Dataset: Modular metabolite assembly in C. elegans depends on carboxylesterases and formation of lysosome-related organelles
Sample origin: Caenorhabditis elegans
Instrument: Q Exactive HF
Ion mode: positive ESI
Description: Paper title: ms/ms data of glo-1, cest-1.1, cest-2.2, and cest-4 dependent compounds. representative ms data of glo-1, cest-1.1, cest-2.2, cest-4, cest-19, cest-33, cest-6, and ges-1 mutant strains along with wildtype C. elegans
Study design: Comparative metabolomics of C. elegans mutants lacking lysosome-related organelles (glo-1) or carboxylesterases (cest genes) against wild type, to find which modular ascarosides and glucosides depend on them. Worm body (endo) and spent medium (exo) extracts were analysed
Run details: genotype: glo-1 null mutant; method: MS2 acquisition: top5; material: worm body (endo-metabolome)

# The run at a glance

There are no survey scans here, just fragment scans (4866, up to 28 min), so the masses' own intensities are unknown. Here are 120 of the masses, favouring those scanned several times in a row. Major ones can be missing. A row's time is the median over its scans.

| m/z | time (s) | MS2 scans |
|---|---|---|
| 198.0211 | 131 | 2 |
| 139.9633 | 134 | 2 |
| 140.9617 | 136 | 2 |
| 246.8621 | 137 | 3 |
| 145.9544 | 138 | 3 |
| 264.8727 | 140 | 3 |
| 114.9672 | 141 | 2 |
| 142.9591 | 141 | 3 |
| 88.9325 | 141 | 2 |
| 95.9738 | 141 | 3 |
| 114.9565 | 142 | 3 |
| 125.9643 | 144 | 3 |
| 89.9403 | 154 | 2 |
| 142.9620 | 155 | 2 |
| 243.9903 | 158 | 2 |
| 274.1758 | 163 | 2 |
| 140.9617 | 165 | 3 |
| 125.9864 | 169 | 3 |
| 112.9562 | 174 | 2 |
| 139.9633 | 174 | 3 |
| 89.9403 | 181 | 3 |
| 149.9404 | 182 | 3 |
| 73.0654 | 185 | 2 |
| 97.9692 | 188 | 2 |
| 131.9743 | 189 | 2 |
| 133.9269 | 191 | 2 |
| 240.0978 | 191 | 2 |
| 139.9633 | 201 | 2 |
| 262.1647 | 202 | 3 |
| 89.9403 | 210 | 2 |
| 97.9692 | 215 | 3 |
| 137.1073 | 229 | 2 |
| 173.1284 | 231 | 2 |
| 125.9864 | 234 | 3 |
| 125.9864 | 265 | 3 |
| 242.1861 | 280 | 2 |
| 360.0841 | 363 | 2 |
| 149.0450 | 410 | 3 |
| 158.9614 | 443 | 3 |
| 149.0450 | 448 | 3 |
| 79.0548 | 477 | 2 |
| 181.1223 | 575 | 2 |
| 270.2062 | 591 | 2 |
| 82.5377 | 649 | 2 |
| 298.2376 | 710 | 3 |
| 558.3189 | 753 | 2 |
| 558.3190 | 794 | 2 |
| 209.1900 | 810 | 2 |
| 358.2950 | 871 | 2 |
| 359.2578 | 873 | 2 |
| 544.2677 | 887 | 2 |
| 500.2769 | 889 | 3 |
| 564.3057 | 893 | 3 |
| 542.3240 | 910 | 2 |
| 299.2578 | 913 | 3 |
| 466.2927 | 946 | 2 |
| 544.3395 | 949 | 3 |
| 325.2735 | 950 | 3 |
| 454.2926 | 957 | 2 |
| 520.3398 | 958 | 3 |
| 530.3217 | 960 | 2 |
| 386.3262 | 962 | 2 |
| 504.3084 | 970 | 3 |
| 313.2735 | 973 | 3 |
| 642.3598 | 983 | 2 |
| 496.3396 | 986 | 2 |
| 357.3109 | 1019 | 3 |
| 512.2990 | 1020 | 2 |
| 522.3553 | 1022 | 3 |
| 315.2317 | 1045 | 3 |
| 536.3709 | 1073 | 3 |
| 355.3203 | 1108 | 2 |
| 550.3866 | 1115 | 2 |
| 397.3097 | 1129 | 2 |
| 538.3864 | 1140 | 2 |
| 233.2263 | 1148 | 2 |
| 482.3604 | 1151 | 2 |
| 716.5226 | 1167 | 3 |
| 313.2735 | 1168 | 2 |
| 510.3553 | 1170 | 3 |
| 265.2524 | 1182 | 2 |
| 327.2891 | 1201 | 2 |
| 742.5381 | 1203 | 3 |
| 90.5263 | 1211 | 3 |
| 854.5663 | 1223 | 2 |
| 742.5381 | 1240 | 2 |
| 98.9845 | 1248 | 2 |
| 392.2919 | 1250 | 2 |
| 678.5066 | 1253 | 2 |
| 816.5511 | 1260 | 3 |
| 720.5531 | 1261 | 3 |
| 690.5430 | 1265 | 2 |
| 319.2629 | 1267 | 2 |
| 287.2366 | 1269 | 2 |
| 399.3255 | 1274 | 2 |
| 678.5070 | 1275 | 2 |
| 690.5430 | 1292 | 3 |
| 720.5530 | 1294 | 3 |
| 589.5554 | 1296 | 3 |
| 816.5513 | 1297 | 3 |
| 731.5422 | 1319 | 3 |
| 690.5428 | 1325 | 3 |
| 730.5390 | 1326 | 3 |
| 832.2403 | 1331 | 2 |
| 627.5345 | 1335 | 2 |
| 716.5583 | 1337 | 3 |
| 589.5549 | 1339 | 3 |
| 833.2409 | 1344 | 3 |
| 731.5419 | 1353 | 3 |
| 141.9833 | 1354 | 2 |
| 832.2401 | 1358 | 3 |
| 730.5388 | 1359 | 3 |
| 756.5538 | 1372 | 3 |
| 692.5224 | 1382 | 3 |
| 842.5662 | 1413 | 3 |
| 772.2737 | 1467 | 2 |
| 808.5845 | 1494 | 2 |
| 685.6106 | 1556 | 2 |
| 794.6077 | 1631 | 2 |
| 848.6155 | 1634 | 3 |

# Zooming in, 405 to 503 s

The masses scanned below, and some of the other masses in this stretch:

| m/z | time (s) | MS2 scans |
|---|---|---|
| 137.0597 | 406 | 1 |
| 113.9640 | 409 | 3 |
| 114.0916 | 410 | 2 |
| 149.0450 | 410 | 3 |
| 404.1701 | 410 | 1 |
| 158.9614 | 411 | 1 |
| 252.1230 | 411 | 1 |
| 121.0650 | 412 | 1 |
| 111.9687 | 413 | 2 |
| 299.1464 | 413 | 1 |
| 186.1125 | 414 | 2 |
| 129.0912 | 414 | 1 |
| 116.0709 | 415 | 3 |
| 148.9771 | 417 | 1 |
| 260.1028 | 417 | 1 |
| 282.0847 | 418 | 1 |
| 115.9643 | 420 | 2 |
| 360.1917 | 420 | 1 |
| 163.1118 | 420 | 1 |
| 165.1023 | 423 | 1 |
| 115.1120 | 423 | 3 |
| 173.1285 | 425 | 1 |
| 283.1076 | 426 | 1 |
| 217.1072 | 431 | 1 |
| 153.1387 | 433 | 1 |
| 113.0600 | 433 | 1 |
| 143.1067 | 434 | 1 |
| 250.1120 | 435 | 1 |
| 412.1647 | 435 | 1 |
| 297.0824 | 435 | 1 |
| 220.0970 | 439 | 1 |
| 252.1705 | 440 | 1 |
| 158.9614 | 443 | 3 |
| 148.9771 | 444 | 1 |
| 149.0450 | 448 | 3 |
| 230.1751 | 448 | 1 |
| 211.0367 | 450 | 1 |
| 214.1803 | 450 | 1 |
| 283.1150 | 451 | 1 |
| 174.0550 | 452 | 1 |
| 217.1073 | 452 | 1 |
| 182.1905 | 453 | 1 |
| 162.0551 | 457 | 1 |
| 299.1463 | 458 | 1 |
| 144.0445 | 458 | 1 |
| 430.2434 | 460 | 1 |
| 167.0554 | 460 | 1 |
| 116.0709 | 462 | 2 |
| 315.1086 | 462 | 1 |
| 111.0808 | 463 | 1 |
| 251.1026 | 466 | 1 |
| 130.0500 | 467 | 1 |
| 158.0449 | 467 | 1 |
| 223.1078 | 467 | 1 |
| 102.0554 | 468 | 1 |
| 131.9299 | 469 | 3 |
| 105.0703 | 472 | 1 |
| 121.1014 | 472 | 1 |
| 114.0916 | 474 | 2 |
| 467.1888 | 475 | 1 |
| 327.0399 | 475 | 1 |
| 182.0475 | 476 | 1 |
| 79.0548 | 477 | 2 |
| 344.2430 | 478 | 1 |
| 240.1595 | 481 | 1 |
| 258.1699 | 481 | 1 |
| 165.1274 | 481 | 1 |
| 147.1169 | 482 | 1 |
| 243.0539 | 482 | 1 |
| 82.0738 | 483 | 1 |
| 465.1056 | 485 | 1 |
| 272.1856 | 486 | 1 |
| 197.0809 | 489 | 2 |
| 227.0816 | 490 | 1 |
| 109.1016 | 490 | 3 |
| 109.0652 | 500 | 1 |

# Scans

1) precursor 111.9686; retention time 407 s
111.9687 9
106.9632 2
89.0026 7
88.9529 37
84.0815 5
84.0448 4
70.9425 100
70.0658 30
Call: Likely inorganic or metal-containing ion. (p = 0.80)

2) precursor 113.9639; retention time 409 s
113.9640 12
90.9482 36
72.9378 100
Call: Reads as iron adduct ion (FeC2H4NO+). This scan alone may not settle the call. (p = 0.94)

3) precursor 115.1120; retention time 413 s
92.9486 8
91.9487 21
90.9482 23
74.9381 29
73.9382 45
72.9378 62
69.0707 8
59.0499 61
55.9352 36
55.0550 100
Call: Ion C7H15O+, likely [M+H]+ of C7H14O; structure open. Some main peaks are unassigned, so the spectrum may be mixed.

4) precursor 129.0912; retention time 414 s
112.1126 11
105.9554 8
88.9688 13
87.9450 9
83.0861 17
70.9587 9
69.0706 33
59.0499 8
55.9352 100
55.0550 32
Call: Ion C7H13O2+, likely [M+H]+ of C7H12O2; structure open.

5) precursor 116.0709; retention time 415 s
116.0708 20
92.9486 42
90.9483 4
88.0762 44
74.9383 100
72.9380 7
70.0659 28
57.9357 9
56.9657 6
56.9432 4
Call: Composition C5H10NO2+; not identified further. Some main peaks are unassigned, so the spectrum may be mixed.

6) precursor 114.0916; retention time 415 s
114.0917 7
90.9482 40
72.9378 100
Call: Best ion formula, uncertain: C6H12NO+. This spectrum alone may not be enough to confirm it. Some main peaks are unassigned, so the spectrum may be mixed.

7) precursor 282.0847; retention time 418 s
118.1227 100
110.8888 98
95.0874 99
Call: Composition C13H13N3NaO3+; not identified further. Another ion of the same compound would help confirm this.

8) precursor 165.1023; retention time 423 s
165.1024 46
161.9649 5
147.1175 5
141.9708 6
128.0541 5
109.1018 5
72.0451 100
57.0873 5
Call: Tentatively Fenuron, CN(C)C(=O)Nc1ccccc1 (C9H12N2O, [M+H]+). (p = 0.56). Likely class: Benzene and substituted derivatives.
Fragment ions:
  165.1024 C9H13N2O+ (precursor)
  109.1018 C8H13+
  72.0451 C3H6NO+
Ranked candidates for C9H12N2O [M+H]+:
  Fenuron, CN(C)C(=O)Nc1ccccc1 0.56
  N,N-dimethyl-1H-azepine-3-carboxamide, CN(C)C(=O)C1=CNC=CC=C1 0.05
  not listed 0.39

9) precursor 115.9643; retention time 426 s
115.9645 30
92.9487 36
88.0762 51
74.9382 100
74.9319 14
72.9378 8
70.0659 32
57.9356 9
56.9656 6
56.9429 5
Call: Reads as nickel adduct ion (NiC2H4NO+). (p = 0.82)

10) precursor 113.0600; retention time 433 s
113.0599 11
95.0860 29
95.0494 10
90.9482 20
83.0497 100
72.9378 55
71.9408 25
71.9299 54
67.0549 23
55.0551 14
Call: Ion C6H9O2+, likely [M+H]+ of C6H8O2; structure open. Some main peaks are unassigned, so the spectrum may be mixed.

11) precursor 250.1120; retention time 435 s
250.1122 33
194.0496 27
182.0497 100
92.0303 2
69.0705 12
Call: Tentatively N-(3-methylbut-2-enyl)-2-methylsulfanyl-7H-purin-6-amine, CSc1nc(NCC=C(C)C)c2[nH]cnc2n1 or a related isomer (C11H15N5S, [M+H]+). (p = 0.52). Likely class: Imidazopyrimidines.
Fragment ions:
  250.1122 C11H16N5S+ (precursor)
  194.0496 C7H8N5S+
  182.0497 C6H8N5S+
  69.0705 C5H9+
Ranked candidates for C11H15N5S [M+H]+:
  N-(3-methylbut-2-enyl)-2-methylsulfanyl-7H-purin-6-amine, CSc1nc(NCC=C(C)C)c2[nH]cnc2n1 0.43
  not listed 0.57

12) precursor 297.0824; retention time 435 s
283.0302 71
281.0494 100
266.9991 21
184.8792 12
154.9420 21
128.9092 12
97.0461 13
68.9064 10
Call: Likely siloxane background ion. This scan alone may not settle the call. (p = 0.93)

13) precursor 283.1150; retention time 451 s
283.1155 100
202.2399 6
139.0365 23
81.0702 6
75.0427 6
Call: Best ion formula, uncertain: C12H20NaO6+. (p = 0.88).
Fragment ions:
  283.1155 C12H20NaO6+ (precursor)
  139.0365 C5H8NaO3+
  81.0702 C6H9+

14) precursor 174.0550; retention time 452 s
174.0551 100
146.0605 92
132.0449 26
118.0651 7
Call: Composition C10H8NO2+; not identified further. (p = 1.00). Likely class: Indoles and derivatives.
Fragment ions:
  174.0551 C10H8NO2+ (precursor)
  146.0605 C9H8NO+
  132.0449 C8H6NO+
  118.0651 C8H8N+
Ranked candidates:
  (2-oxo-2,3-dihydro-1H-indol-3-yl)acetic acid, O=C(O)CC1C(O)=Nc2ccccc21 as [M+H-H2O]+ 0.33
  1,8b-dihydrofuro[2,3-b]indol-2-one, O=C1CC2C(=Nc3ccccc32)O1 as [M+H]+ 0.04
  not listed 0.63

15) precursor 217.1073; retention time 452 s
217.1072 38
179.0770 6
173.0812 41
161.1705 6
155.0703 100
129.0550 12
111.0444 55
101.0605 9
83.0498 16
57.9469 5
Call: Tentatively Lactone G (AA-DEG), O=C1CCCCC(=O)OCCOCCO1 (C10H16O5, [M+H]+). (p = 0.60).
Fragment ions:
  217.1072 C10H17O5+ (precursor)
  173.0812 C8H13O4+
  155.0703 C8H11O3+
  129.0550 C6H9O3+
  111.0444 C6H7O2+
  101.0605 C5H9O2+
  83.0498 C5H7O+
Ranked candidates for C10H16O5 [M+H]+:
  Lactone G (AA-DEG), O=C1CCCCC(=O)OCCOCCO1 0.60
  not listed 0.40

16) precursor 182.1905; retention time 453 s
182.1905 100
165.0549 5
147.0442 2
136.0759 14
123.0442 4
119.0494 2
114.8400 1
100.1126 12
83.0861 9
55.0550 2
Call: Composition C12H24N+; not identified further.

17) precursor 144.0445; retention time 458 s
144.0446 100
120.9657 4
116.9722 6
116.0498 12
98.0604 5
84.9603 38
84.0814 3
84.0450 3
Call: Composition C9H6NO+; not identified further. This scan alone may not settle the call.

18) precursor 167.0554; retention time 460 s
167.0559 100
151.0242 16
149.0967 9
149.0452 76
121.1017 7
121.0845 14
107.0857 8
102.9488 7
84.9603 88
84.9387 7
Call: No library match. No confident formula. Neutral losses: H2O to 149.0452. Small ions: 149.0452 C5H9O5+.

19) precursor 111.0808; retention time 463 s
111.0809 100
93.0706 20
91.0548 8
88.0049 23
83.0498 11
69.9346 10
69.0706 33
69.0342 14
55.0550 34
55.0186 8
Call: Ion C7H11O+, likely [M+H]+ of C7H10O; structure open. (p = 0.75).
Fragment ions:
  111.0809 C7H11O+ (precursor)
  93.0706 C7H9+
  83.0498 C5H7O+
  69.0706 C5H9+
  69.0342 C4H5O+
  55.0550 C4H7+
  55.0186 C3H3O+

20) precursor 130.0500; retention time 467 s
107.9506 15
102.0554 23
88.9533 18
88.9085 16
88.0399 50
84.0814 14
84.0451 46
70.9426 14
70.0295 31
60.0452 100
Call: Composition C5H8NO3+; not identified further. (p = 1.00). Likely class: Carboxylic acids and derivatives. Possibly formed in the source.
Fragment ions:
  102.0554 C4H8NO2+
  88.0399 C3H6NO2+
  84.0451 C4H6NO+
  70.0295 C3H4NO+
  60.0452 C2H6NO+

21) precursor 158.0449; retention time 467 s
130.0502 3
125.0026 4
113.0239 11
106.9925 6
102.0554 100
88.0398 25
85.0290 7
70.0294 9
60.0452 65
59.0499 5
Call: Composition C6H8NO4+; not identified further. (p = 0.99).
Fragment ions:
  113.0239 C5H5O3+
  102.0554 C4H8NO2+
  88.0398 C3H6NO2+
  85.0290 C4H5O2+
  70.0294 C3H4NO+
  60.0452 C2H6NO+
  59.0499 C3H7O+

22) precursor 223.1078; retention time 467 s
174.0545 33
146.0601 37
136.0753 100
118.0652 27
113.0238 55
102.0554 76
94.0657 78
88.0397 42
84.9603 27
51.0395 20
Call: Ion C11H15N2O3+, likely [M+H]+ of C11H14N2O3; structure open. (p = 0.94). Likely class: Organooxygen compounds.
Fragment ions:
  146.0601 C9H8NO+
  118.0652 C8H8N+
  113.0238 C5H5O3+
  102.0554 C4H8NO2+
  94.0657 C6H8N+
  88.0397 C3H6NO2+
Ranked candidates for C11H14N2O3 [M+H]+:
  methyl 2-amino-4-(2-aminophenyl)-4-oxobutanoate, COC(=O)C(N)CC(=O)c1ccccc1N (in silico) 0.22
  not listed 0.78

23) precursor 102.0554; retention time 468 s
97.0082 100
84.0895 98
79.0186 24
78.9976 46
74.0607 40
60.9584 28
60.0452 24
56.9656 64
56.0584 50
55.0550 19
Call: Composition C4H8NO2+; not identified further. Possibly formed in the source. Some main peaks are unassigned, so the spectrum may be mixed.

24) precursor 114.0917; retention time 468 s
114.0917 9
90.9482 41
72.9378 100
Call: Composition C6H12NO+; not identified further. Another ion of the same compound would help confirm this. Some main peaks are unassigned, so the spectrum may be mixed.

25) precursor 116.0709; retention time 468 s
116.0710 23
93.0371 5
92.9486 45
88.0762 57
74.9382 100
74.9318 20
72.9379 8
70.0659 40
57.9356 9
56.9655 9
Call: Composition C5H10NO2+; not identified further. Possibly formed in the source. Some main peaks are unassigned, so the spectrum may be mixed.

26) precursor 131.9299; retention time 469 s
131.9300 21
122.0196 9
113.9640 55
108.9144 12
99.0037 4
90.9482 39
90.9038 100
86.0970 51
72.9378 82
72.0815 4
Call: Likely inorganic or metal-containing ion. (p = 0.80)

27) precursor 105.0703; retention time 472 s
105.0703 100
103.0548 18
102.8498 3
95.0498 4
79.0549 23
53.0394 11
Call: Composition C8H9+; not identified further. (p = 1.00).
Fragment ions:
  105.0703 C8H9+ (precursor)
  79.0549 C6H7+
  53.0394 C4H5+

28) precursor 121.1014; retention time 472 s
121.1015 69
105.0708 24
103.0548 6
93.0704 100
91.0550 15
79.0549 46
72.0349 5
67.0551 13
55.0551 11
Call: Composition C9H13+; not identified further. (p = 1.00).
Fragment ions:
  121.1015 C9H13+ (precursor)
  105.0708 C8H9+
  93.0704 C7H9+
  91.0550 C7H7+
  79.0549 C6H7+
  67.0551 C5H7+
  55.0551 C4H7+

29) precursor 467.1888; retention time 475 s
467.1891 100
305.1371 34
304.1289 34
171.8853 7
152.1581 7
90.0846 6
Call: Composition C21H32NaO10+; not identified further. (p = 0.92).
Fragment ions:
  467.1891 C21H32NaO10+ (precursor)
  305.1371 C15H22NaO5+
  304.1289 C15H21NaO5+•

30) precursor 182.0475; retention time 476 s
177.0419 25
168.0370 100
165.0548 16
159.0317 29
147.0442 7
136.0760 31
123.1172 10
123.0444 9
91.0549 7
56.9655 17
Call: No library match. No confident formula. Small ions: 91.0549 C7H7+.

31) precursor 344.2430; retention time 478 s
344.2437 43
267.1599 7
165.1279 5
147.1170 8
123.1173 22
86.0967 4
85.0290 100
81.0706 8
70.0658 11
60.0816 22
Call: Fragments are those of a acylcarnitine. Mass fits CAR 11:1;O, C18H33NO5, as [M+H]+.
Fragment ions:
  344.2437 C18H34NO5+ (precursor)
  267.1599 C15H23O4+
  165.1279 C11H17O+
  147.1170 C11H15+
  123.1173 C9H15+
  86.0967 C5H12N+
  85.0290 C4H5O2+
  81.0706 C6H9+
  70.0658 C4H8N+
  60.0816 C3H10N+

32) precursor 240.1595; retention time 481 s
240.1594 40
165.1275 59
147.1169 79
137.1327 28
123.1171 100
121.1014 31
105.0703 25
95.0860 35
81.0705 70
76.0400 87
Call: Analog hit: 3-hydroxydecanoyl glycine | CCCCCCCC(O)CC(=O)NCC(=O)O | [M+H-H2O]+ | delta +12.0000 | +C. Ion formula C13H22NO3+. Treat the relationship as a lead only.
Fragment ions:
  240.1594 C13H22NO3+ (precursor)
  165.1275 C11H17O+
  147.1169 C11H15+
  137.1327 C10H17+
  123.1171 C9H15+
  121.1014 C9H13+
  105.0703 C8H9+
  95.0860 C7H11+
  81.0705 C6H9+
  76.0400 C2H6NO2+

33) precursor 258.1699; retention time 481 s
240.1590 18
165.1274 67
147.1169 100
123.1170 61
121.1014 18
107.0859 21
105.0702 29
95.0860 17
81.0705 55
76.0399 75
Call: Composition C13H24NO4+; not identified further. (p = 0.99). Likely class: Carboxylic acids and derivatives.
Fragment ions:
  165.1274 C11H17O+
  147.1169 C11H15+
  123.1170 C9H15+
  121.1014 C9H13+
  107.0859 C8H11+
  105.0702 C8H9+
  95.0860 C7H11+
  81.0705 C6H9+
  76.0399 C2H6NO2+

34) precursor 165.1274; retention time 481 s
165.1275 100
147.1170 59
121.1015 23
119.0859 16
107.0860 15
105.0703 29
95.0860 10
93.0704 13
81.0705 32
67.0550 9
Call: Composition C11H17O+; not identified further. (p = 1.00). Likely class: Organooxygen compounds.
Fragment ions:
  165.1275 C11H17O+ (precursor)
  147.1170 C11H15+
  121.1015 C9H13+
  119.0859 C9H11+
  107.0860 C8H11+
  105.0703 C8H9+
  95.0860 C7H11+
  93.0704 C7H9+
  81.0705 C6H9+
  67.0550 C5H7+

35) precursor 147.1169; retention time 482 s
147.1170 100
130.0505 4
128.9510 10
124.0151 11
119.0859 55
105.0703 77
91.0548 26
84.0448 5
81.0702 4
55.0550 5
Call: Composition C11H15+; not identified further. (p = 1.00).
Fragment ions:
  147.1170 C11H15+ (precursor)
  119.0859 C9H11+
  105.0703 C8H9+
  91.0548 C7H7+
  81.0702 C6H9+
  55.0550 C4H7+

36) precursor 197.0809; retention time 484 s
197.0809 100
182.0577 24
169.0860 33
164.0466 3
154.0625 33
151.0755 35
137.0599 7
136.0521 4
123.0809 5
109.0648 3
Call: Ion C10H13O4+, likely [M+H]+ of C10H12O4; structure open. (p = 0.98).
Fragment ions:
  197.0809 C10H13O4+ (precursor)
  182.0577 C9H10O4+•
  169.0860 C9H13O3+
  154.0625 C8H10O3+•
  151.0755 C9H11O2+
  137.0599 C8H9O2+
  136.0521 C8H8O2+•
  123.0809 C8H11O+
  109.0648 C7H9O+
Ranked candidates for C10H12O4 [M+H]+:
  2,6-dimethoxy-3,5-dimethylcyclohexa-2,5-diene-1,4-dione, COC1=C(C)C(=O)C(C)=C(OC)C1=O 0.07
  Aurantiogliocladin, COC1=C(OC)C(=O)C(C)=C(C)C1=O 0.05
  4,5-dimethoxy-3,6-dimethylcyclohexa-3,5-diene-1,2-dione, COC1=C(C)C(=O)C(=O)C(C)=C1OC 0.04
  not listed 0.84

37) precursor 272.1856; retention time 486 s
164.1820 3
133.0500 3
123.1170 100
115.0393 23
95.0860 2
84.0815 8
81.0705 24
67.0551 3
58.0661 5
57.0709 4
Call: Composition C14H26NO4+; not identified further. (p = 1.00).
Fragment ions:
  123.1170 C9H15+
  115.0393 C5H7O3+
  84.0815 C5H10N+
  81.0705 C6H9+
  58.0661 C3H8N+

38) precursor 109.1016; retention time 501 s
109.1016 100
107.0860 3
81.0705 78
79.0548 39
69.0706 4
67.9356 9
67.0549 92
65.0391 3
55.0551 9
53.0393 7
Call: Composition C8H13+; not identified further. (p = 1.00).
Fragment ions:
  109.1016 C8H13+ (precursor)
  81.0705 C6H9+
  79.0548 C6H7+
  69.0706 C5H9+
  67.0549 C5H7+
  55.0551 C4H7+
  53.0393 C4H5+

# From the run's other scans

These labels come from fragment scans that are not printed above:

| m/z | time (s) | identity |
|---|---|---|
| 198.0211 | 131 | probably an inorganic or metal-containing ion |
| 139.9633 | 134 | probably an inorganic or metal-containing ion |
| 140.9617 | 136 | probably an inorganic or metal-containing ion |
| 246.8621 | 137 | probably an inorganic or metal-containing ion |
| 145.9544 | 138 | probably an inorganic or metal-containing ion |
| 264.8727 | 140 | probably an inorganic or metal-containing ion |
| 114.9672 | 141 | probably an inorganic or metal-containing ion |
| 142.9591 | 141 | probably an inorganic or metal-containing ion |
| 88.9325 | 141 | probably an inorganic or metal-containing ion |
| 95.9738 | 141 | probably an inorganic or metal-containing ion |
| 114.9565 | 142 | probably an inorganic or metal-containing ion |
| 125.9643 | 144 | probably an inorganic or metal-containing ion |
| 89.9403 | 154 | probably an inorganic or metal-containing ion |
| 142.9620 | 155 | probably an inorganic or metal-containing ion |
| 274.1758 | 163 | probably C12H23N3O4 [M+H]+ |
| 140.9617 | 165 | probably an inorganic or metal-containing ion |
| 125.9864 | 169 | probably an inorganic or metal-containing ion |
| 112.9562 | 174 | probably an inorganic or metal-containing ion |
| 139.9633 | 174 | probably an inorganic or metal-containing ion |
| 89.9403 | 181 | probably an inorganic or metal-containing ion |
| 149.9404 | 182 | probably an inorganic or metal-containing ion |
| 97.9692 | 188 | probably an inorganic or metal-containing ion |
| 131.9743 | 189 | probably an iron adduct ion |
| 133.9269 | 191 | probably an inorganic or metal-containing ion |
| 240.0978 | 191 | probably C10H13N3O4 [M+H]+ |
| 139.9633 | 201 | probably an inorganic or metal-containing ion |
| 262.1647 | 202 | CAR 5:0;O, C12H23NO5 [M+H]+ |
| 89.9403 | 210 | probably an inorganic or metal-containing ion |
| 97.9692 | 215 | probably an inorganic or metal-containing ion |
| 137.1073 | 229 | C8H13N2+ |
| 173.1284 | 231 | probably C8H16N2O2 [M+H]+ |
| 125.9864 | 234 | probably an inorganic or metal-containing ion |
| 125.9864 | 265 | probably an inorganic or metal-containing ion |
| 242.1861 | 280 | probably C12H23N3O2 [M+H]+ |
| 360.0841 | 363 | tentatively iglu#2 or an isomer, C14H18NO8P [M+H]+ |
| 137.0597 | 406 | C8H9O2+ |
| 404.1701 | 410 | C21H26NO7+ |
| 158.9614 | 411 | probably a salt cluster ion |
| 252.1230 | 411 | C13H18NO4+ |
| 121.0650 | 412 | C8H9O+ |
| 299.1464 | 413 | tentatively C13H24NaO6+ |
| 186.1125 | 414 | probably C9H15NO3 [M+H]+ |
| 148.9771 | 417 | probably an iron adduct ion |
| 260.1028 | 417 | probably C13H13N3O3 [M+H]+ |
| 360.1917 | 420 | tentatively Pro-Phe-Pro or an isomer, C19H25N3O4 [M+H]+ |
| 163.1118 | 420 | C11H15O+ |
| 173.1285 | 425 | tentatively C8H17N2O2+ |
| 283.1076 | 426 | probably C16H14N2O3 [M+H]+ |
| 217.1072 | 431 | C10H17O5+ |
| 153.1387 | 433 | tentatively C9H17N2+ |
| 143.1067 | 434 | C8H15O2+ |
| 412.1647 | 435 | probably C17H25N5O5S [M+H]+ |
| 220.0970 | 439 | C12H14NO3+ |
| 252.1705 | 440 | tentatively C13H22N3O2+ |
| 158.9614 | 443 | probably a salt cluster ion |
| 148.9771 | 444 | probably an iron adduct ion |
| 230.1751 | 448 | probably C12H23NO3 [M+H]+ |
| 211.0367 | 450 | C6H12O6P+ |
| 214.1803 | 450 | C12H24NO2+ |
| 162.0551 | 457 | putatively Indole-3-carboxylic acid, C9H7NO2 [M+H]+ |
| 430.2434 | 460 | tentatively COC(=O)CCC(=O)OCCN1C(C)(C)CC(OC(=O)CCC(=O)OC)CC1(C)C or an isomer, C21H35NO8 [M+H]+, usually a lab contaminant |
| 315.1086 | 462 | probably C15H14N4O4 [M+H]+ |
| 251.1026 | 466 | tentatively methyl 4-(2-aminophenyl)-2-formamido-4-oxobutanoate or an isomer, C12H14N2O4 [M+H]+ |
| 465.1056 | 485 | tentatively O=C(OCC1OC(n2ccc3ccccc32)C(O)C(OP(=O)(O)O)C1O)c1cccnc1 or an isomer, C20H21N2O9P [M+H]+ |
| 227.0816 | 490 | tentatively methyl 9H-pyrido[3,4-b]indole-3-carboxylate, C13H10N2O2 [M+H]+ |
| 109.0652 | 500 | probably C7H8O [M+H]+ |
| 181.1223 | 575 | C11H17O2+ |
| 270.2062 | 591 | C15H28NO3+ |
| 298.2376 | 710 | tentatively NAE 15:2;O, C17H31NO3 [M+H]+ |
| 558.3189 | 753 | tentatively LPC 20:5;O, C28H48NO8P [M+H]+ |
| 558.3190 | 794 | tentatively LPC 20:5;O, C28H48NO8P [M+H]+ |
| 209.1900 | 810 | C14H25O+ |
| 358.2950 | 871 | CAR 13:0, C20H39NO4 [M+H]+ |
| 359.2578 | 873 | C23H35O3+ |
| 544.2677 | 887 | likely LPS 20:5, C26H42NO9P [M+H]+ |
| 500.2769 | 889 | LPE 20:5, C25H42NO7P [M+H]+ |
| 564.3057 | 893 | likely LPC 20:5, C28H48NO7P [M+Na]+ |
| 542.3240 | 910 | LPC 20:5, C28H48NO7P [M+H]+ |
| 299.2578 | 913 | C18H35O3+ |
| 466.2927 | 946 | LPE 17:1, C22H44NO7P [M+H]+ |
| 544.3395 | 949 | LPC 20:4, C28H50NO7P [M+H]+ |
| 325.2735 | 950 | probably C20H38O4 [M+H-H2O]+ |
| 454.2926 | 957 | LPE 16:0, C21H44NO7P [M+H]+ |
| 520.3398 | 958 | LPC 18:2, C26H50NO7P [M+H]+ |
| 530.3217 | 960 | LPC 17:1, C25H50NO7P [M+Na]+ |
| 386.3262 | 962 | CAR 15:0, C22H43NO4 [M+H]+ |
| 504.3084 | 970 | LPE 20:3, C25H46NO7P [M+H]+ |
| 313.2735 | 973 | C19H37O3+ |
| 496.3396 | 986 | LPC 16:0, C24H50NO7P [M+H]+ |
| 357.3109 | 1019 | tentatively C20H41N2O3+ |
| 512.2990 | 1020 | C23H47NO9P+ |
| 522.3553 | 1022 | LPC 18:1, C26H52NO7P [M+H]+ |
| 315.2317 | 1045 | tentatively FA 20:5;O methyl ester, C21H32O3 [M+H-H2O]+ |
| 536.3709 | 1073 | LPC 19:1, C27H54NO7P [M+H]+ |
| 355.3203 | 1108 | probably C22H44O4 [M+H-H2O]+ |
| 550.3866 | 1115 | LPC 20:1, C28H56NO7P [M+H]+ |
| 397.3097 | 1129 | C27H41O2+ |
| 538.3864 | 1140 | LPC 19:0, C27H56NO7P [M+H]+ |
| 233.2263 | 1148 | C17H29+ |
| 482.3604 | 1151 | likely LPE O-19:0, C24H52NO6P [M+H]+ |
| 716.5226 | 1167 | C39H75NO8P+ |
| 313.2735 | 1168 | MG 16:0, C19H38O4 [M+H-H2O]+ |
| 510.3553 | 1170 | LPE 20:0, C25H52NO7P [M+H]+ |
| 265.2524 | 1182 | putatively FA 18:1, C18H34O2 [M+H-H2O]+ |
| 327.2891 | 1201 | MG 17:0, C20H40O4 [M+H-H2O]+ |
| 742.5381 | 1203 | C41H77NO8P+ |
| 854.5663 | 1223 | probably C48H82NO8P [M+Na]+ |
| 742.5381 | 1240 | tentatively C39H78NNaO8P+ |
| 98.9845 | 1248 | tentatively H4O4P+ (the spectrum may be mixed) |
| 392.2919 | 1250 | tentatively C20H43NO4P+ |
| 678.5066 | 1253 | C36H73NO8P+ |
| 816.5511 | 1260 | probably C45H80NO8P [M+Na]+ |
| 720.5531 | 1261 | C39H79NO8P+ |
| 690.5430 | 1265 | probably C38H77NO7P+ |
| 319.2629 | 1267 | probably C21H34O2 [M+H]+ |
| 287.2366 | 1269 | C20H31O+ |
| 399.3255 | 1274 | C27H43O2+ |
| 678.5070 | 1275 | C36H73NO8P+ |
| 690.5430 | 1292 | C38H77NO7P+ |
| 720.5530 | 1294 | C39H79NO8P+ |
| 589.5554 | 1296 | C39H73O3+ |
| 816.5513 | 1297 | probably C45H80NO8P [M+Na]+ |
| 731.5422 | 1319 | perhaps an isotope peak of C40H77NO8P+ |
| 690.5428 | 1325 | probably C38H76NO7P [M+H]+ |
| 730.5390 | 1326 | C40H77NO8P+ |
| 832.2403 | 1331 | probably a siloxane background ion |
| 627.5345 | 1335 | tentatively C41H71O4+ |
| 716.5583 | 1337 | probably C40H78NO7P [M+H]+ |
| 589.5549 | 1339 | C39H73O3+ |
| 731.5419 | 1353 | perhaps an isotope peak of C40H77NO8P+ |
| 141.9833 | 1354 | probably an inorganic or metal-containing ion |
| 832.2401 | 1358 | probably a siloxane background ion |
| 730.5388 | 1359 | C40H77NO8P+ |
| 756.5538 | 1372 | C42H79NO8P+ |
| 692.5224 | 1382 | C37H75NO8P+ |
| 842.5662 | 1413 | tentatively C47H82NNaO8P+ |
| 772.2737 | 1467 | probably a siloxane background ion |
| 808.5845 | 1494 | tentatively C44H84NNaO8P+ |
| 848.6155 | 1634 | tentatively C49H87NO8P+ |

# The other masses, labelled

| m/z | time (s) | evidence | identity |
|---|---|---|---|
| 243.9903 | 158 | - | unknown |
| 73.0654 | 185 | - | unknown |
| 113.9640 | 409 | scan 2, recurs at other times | probably an iron adduct ion (perhaps background, or a peak's tail) |
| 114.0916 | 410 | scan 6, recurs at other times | tentatively C6H12NO+ (the spectrum may be mixed) (perhaps background, or a peak's tail) |
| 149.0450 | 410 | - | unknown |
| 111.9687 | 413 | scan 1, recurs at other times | probably an inorganic or metal-containing ion (perhaps background, or a peak's tail) |
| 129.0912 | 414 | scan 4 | probably C7H12O2 [M+H]+ |
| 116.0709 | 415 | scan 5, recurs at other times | probably C5H10NO2+ (the spectrum may be mixed) (perhaps background, or a peak's tail) |
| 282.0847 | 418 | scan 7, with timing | probably [M+Na]+ of the molecule that gives 260.1028 (C13H13N3O3) |
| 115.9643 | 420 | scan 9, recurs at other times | probably a nickel adduct ion (perhaps background, or a peak's tail) |
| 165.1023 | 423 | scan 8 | tentatively Fenuron, C9H12N2O [M+H]+ |
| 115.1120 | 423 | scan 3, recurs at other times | probably C7H14O [M+H]+ (the spectrum may be mixed) (perhaps background, or a peak's tail) |
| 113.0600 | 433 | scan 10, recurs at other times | probably C6H8O2 [M+H]+ (the spectrum may be mixed) (perhaps background, or a peak's tail) |
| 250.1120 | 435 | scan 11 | tentatively N-(3-methylbut-2-enyl)-2-methylsulfanyl-7H-purin-6-amine or an isomer, C11H15N5S [M+H]+ |
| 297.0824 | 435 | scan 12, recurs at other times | probably a siloxane background ion (perhaps background, or a peak's tail) |
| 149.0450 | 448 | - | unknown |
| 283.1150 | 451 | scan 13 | tentatively C12H20NaO6+ |
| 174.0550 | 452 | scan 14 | C10H8NO2+ |
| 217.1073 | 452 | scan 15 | tentatively Lactone G (AA-DEG), C10H16O5 [M+H]+, usually a lab contaminant |
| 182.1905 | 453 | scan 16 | probably C12H24N+ |
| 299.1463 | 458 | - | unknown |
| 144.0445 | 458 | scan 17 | probably C9H6NO+ |
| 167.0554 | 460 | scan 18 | unknown |
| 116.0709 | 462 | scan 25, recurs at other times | probably C5H10NO2+ (the spectrum may be mixed) (perhaps background, or a peak's tail) |
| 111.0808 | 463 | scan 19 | probably C7H10O [M+H]+ |
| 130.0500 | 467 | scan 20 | C5H8NO3+ |
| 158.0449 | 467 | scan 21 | C6H8NO4+ |
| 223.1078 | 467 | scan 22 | probably C11H14N2O3 [M+H]+ |
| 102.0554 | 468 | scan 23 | probably C4H8NO2+ (the spectrum may be mixed) |
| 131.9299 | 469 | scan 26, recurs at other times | probably an inorganic or metal-containing ion (perhaps background, or a peak's tail) |
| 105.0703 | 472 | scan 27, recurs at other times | C8H9+ (perhaps background, or a peak's tail) |
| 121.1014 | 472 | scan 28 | C9H13+ |
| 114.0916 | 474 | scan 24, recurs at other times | probably C6H12NO+ (the spectrum may be mixed) (perhaps background, or a peak's tail) |
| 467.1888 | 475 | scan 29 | C21H32NaO10+ |
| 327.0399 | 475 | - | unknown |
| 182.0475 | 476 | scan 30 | unknown |
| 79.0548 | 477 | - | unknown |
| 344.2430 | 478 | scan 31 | CAR 11:1;O, C18H33NO5 [M+H]+ |
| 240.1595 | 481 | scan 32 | C13H22NO3+ |
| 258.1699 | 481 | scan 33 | C13H24NO4+ |
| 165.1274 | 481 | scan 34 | C11H17O+ |
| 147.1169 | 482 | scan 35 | C11H15+ |
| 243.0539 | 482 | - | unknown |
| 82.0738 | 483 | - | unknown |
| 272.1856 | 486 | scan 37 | C14H26NO4+ |
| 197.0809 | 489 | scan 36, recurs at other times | probably C10H12O4 [M+H]+ (perhaps background, or a peak's tail) |
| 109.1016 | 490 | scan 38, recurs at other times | C8H13+ (perhaps background, or a peak's tail) |
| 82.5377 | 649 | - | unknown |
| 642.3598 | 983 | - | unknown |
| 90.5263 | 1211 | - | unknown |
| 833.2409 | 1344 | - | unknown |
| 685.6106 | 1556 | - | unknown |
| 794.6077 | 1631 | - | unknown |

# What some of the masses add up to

- At 417 s, 2 masses probably come from one molecule, C13H13N3O3: 260.1028 [M+H]+ and 282.0847 [M+Na]+.